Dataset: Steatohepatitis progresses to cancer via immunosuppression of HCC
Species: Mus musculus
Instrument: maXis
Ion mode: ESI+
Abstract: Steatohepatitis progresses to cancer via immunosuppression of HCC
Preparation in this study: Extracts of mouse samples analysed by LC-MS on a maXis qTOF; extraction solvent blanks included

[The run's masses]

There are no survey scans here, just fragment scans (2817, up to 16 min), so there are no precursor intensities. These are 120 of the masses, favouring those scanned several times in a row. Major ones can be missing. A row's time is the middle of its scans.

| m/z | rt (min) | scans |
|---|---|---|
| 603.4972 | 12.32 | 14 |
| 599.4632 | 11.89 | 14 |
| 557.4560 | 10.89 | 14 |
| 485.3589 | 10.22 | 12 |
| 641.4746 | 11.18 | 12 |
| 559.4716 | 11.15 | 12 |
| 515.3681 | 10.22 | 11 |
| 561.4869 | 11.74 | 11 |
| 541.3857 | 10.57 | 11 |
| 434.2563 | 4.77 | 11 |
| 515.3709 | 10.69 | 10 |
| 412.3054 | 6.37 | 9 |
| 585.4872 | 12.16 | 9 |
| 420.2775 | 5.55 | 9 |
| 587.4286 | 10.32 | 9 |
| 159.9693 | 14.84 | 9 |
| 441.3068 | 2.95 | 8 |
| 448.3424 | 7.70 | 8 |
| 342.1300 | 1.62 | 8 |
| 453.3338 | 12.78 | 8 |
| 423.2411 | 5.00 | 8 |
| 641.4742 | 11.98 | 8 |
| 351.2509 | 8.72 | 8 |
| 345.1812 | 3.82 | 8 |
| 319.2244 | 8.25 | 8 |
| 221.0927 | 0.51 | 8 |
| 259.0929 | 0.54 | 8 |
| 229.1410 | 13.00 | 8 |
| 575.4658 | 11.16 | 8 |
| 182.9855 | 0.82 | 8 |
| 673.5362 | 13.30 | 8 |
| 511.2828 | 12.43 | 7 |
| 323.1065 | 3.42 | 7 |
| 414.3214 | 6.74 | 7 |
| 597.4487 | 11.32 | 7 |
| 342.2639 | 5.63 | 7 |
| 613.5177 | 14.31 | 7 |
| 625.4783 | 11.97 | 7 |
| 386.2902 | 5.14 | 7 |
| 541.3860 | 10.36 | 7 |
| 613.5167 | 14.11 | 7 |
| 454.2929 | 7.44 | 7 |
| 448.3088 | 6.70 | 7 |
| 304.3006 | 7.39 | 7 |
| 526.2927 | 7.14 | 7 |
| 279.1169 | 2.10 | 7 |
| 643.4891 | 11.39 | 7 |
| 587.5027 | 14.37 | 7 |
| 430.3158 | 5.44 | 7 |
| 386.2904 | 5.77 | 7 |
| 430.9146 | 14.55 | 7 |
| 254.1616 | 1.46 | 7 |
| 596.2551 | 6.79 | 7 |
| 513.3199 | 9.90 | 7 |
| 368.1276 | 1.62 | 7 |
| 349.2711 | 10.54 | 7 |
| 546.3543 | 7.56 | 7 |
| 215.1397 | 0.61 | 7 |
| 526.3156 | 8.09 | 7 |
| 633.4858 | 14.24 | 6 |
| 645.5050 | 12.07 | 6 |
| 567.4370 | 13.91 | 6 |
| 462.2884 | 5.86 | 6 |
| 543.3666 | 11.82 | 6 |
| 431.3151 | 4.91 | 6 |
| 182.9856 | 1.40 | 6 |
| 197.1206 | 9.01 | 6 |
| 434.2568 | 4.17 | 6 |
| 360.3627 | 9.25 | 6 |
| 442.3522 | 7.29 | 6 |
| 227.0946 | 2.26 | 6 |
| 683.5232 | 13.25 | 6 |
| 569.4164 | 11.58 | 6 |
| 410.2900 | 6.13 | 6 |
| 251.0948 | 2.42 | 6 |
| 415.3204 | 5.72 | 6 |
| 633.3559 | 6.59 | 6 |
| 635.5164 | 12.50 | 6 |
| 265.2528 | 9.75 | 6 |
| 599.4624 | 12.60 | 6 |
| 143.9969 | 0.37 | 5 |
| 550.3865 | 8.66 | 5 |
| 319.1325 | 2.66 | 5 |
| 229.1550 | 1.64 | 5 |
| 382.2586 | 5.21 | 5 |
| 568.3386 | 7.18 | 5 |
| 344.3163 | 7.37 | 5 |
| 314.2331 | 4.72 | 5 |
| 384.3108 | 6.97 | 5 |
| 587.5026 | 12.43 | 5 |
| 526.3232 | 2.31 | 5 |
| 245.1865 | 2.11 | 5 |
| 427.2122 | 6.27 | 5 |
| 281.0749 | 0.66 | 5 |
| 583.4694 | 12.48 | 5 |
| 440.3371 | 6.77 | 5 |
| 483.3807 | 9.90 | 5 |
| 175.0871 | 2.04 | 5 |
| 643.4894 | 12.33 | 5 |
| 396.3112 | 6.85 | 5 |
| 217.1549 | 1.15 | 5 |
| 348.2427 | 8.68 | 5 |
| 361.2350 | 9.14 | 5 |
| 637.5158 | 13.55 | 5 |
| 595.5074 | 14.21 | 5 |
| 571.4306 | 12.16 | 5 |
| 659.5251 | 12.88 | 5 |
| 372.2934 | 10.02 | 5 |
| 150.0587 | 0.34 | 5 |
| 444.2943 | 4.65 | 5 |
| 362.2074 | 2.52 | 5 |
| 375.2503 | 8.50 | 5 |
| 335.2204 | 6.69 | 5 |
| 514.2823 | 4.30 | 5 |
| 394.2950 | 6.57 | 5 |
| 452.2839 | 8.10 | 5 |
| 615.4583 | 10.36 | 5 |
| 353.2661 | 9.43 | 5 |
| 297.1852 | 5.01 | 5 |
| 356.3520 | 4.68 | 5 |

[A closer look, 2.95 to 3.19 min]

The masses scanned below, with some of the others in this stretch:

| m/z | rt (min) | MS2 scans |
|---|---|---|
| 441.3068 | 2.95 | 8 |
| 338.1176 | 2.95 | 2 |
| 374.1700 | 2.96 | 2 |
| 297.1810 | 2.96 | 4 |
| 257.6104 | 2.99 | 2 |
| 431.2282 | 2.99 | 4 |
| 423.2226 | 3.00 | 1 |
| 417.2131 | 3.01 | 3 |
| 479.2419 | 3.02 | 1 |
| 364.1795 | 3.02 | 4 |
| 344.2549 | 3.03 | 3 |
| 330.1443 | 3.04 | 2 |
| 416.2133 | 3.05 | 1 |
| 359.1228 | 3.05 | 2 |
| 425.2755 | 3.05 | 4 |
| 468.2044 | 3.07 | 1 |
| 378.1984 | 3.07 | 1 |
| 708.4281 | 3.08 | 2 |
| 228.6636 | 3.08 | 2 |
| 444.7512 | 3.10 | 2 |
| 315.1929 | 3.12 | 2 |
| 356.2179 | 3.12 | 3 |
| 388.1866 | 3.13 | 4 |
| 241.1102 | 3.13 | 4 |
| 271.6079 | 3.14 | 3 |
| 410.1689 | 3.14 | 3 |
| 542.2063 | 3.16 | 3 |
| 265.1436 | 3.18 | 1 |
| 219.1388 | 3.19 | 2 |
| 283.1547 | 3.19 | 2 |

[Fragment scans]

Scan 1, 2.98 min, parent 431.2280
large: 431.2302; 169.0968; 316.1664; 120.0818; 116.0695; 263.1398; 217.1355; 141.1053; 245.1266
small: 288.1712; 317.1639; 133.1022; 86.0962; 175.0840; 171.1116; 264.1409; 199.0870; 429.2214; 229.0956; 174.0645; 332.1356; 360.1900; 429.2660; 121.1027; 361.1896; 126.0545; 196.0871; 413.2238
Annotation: Best ion formula, uncertain: C22H31N4O5+.
Peak formulas, by exact mass:
  86.0962: C5H12N+
  126.0545: C6H8NO2+
  169.0968: C8H13N2O2+
  196.0871: C12H10N3+
  199.0870: C12H11N2O+
  229.0956: C10H15NO5+•
  263.1398: C14H19N2O3+
  288.1712: C16H22N3O2+
  316.1664: C17H22N3O3+
  317.1639: C21H21N2O+
  332.1356: C17H20N2O5+•
  360.1900: C19H26N3O4+ (loss of C3H5NO)
  361.1896: C20H27NO5+•
  431.2302: precursor

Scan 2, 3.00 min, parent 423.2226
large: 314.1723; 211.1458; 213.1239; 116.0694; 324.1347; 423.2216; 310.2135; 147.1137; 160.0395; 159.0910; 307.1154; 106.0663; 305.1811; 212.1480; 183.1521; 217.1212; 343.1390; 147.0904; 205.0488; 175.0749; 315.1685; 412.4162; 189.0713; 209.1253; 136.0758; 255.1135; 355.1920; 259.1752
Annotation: Ion C20H31N4O6+, likely [M+H]+ of C20H30N4O6; structure open. This scan alone may not settle the call.
Chance of each structure for C20H30N4O6 [M+H]+:
  CC(C)CC(NC(=O)CNC(=O)C(Cc1ccccc1)NC(=O)C(N)CO)C(=O)O (in silico) (0.07)
  CCC(C)C(NC(=O)CNC(=O)C(Cc1ccccc1)NC(=O)C(N)CO)C(=O)O (in silico) (0.04)
  none of these (0.89)
Peak formulas, by exact mass:
  136.0758: C8H10NO+
  147.1137: C6H15N2O2+
  159.0910: C10H11N2+
  160.0395: C9H6NO2+
  175.0749: C11H11O2+
  205.0488: C11H9O4+
  209.1253: C6H17N4O4+
  213.1239: C10H17N2O3+
  259.1752: C11H23N4O3+
  305.1811: C12H25N4O5+
  307.1154: C14H17N3O5+•
  310.2135: C16H28N3O3+
  315.1685: C18H23N2O3+
  324.1347: C18H18N3O3+
  343.1390: C17H19N4O4+
  423.2216: precursor

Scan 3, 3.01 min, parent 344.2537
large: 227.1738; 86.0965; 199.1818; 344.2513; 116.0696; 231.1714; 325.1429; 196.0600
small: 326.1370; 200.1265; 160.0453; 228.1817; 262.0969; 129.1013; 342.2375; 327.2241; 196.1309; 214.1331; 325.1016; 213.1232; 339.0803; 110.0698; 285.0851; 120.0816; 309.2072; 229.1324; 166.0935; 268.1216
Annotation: Best ion formula, uncertain: C17H34N3O4+. This scan alone may not settle the call.

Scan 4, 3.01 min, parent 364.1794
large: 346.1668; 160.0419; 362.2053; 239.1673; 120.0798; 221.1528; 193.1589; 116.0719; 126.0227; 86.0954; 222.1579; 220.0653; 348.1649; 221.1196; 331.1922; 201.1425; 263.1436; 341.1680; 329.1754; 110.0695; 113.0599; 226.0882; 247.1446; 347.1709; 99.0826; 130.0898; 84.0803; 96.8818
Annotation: Fragments with one fitting formula: 120.0798 C8H10N+, 113.0599 C6H9O2+, 84.0803 C5H10N+. Often a marker: 120.0798 (phenylalanine immonium), 84.0803 (lysine or pipecolate immonium); isomers are possible. Formula: undetermined. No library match.

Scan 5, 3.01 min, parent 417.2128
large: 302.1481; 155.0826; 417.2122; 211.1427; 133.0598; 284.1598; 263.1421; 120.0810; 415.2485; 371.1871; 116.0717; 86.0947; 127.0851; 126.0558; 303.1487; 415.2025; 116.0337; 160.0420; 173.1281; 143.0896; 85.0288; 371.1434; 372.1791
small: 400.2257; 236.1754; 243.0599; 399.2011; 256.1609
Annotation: Best ion formula, uncertain: C21H29N4O5+. This scan alone may not settle the call.

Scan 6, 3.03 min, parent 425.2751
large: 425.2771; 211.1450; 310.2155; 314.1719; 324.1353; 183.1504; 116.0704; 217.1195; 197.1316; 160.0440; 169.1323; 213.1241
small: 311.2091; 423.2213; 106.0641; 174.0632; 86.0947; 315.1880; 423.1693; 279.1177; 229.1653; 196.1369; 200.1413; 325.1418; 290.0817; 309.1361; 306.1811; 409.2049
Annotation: Best ion formula, uncertain: C21H37N4O5+.
Peak formulas, by exact mass:
  116.0704: C5H10NO2+
  197.1316: C15H17+
  211.1450: C11H19N2O2+
  213.1241: C10H17N2O3+
  217.1195: C9H17N2O4+
  229.1653: C10H21N4O2+
  306.1811: C16H24N3O3+
  314.1719: C14H24N3O5+
  425.2771: precursor

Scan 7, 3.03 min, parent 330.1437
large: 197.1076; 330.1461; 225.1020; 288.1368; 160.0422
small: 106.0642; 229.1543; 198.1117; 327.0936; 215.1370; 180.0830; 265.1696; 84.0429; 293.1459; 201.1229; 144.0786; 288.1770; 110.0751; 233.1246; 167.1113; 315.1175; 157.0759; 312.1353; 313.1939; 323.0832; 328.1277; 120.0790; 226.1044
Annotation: Ion C17H20N3O4+, likely [M+H]+ of C17H19N3O4; structure open. This scan alone may not settle the call.
Peak formulas, by exact mass:
  106.0642: C7H8N+
  157.0759: C10H9N2+
  197.1076: C13H13N2+
  225.1020: C14H13N2O+
  312.1353: C17H18N3O3+ (loss of H2O)
  330.1461: precursor

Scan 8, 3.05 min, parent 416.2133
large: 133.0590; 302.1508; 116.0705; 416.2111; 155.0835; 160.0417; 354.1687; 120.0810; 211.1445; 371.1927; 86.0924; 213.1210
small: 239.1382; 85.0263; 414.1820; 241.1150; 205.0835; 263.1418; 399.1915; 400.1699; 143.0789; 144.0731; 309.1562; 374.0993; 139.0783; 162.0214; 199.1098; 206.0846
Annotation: Precursor loses CH3NO to 371.1927. Fragments with one fitting formula: 120.0810 C8H10N+, 116.0705 C5H10NO2+. Often a marker: 120.0810 (phenylalanine immonium); isomers are possible. Formula: undetermined. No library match.

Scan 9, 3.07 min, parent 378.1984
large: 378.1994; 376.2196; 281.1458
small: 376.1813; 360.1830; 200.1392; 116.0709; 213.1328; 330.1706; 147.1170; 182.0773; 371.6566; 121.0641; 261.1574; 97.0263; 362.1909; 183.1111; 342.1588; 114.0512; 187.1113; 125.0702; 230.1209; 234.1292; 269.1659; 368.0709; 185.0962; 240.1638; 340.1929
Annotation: Best ion formula, uncertain: C17H29N3NaO5+. Another ion of the same compound would help confirm this.

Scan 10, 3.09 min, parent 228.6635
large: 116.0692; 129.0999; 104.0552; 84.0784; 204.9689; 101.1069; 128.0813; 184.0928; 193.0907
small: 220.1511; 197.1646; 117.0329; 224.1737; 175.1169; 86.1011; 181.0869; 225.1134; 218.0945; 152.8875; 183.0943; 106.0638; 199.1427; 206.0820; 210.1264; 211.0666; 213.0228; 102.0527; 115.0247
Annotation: Formula: undetermined. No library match.

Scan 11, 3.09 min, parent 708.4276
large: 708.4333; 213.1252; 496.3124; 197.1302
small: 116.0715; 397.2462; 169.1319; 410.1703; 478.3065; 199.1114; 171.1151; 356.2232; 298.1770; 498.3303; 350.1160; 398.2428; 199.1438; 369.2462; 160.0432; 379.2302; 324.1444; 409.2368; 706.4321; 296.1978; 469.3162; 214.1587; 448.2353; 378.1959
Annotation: Ion C34H58N7O9+, likely [M+H]+ of C34H57N7O9; structure open.
Chance of each structure for C34H57N7O9 [M+H]+:
  CC(C)C(NC(=O)C(NC(=O)C1CCCN1C(=O)C(N)C(C)O)C(C)C)C(=O)NC(C(=O)N1CCCC1C(=O)N1CCCC1C(=O)O)C(C)C (0.38)
  none of these (0.62)
Peak formulas, by exact mass:
  116.0715: C5H10NO2+
  199.1114: C14H15O+
  199.1438: C10H19N2O2+
  213.1252: C13H15N3+•
  214.1587: C15H20N+
  296.1978: C15H26N3O3+
  379.2302: C14H31N6O6+
  398.2428: C23H32N3O3+
  409.2368: C26H33O4+
  410.1703: C19H26N2O8+•
  448.2353: C24H34NO7+
  496.3124: C24H42N5O6+
  708.4333: precursor

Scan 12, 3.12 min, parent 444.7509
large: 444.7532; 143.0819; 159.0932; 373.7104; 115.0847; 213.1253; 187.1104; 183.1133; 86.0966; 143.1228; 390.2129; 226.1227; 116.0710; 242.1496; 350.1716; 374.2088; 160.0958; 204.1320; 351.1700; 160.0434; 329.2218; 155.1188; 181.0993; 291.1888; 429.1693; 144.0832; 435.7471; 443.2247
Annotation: Fragments with one fitting formula: 155.1188 C8H15N2O+, 116.0710 C5H10NO2+, 86.0966 C5H12N+. Often a marker: 86.0966 (leucine or isoleucine immonium); isomers are possible. Formula: undetermined. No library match.

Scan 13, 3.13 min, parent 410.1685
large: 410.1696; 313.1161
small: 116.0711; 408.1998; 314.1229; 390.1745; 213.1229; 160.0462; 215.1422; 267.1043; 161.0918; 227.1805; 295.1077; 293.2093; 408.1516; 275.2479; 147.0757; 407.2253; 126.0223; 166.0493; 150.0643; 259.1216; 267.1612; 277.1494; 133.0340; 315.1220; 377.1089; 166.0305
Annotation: Ion C20H25N3NaO5+, likely [M+Na]+ of C20H25N3O5; structure open. Likely class: Carboxylic acids and derivatives. Another ion of the same compound would help confirm this.
Peak formulas, by exact mass:
  116.0711: C5H10NO2+
  147.0757: C5H11N2O3+
  150.0643: C5H9N3NaO+
  161.0918: C6H13N2O3+
  166.0493: C8H8NO3+
  213.1229: C10H17N2O3+
  215.1422: C15H19O+
  227.1805: C17H23+
  267.1612: C18H21NO+•
  295.1077: C17H15N2O3+
  313.1161: C15H18N2NaO4+ (loss of C5H7NO)
  314.1229: C15H19N2NaO4+•
  410.1696: precursor

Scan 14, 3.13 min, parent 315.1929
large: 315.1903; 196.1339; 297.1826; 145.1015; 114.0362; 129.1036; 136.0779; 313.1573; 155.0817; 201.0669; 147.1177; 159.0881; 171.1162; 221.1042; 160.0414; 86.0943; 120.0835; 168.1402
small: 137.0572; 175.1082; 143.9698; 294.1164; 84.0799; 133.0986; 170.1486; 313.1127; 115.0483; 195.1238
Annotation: Precursor loses H2O to 297.1826. Fragments with one fitting formula: 171.1162 C13H15+, 147.1177 C11H15+, 145.1015 C11H13+, 84.0799 C5H10N+. Often a marker: 84.0799 (lysine or pipecolate immonium); isomers are possible. Ranked ion formulas (unconfirmed): C15H27N2O5+, score 0.39. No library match.

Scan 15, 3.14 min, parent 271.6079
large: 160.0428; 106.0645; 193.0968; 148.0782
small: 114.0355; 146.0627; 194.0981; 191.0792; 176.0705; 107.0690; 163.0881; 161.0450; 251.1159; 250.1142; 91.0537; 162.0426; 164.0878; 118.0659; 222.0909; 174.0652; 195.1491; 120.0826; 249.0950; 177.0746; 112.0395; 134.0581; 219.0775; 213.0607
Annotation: Formula: undetermined. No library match.

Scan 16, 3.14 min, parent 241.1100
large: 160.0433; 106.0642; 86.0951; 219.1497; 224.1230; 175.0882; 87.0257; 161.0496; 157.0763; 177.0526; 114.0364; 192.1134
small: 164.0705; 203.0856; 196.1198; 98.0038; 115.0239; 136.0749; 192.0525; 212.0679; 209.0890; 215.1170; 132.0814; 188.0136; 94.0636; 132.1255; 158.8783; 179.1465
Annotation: Fragments with one fitting formula: 157.0763 C10H9N2+, 132.0814 C9H10N+, 106.0642 C7H8N+. Formula: undetermined. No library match.

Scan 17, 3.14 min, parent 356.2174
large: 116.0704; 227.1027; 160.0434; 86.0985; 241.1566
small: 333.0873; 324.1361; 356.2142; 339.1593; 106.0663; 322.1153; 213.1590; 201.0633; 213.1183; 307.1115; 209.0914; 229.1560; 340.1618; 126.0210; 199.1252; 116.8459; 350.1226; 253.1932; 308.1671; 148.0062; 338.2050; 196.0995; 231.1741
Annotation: Best ion formula, uncertain: C17H30N3O5+.
Peak formulas, by exact mass:
  116.0704: C5H10NO2+
  209.0914: C10H13N2O3+
  213.1590: C11H21N2O2+
  227.1027: C10H15N2O4+
  229.1560: C11H21N2O3+
  231.1741: C16H23O+
  241.1566: C15H19N3+•
  356.2142: precursor

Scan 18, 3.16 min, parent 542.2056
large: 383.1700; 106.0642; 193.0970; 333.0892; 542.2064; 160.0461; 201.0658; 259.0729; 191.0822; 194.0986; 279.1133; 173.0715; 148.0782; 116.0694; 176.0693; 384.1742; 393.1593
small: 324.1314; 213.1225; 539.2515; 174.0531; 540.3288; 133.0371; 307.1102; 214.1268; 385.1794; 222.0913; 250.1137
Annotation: Fragments with one fitting formula: 106.0642 C7H8N+. Formula: undetermined. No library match.

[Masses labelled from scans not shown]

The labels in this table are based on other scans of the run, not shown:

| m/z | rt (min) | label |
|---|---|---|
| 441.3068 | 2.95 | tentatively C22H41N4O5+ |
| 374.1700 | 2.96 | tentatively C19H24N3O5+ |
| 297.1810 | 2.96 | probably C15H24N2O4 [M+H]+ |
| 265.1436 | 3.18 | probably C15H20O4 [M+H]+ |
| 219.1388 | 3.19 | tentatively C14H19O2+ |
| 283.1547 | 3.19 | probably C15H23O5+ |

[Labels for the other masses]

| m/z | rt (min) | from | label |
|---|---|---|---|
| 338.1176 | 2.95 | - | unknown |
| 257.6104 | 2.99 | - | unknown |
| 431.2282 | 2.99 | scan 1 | tentatively C22H31N4O5+ |
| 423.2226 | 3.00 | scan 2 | probably C20H30N4O6 [M+H]+ |
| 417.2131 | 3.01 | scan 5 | tentatively C21H29N4O5+ |
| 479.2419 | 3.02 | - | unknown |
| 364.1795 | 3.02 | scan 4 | unknown |
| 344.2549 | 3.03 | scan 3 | tentatively C17H34N3O4+ |
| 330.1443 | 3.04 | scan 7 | probably C17H19N3O4 [M+H]+ |
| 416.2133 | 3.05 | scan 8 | unknown |
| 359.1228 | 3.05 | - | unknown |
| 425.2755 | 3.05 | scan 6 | tentatively C21H37N4O5+ |
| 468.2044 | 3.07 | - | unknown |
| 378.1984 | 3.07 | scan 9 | tentatively C17H29N3NaO5+ |
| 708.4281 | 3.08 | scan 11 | probably C34H57N7O9 [M+H]+ |
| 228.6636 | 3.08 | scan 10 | unknown |
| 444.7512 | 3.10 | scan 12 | unknown |
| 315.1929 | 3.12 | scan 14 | unknown |
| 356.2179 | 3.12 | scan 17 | tentatively C17H30N3O5+ |
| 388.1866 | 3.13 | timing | probably [M+H]+ of the molecule that gives 410.1689 (C20H25N3O5) |
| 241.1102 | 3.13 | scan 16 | unknown |
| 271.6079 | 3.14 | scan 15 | unknown |
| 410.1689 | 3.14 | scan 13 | probably C20H25N3O5 [M+Na]+ |
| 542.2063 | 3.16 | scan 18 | unknown |

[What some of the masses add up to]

- At 3.14 min, 2 masses probably come from one molecule, C20H25N3O5: 410.1689 [M+Na]+ and 388.1866 [M+H]+.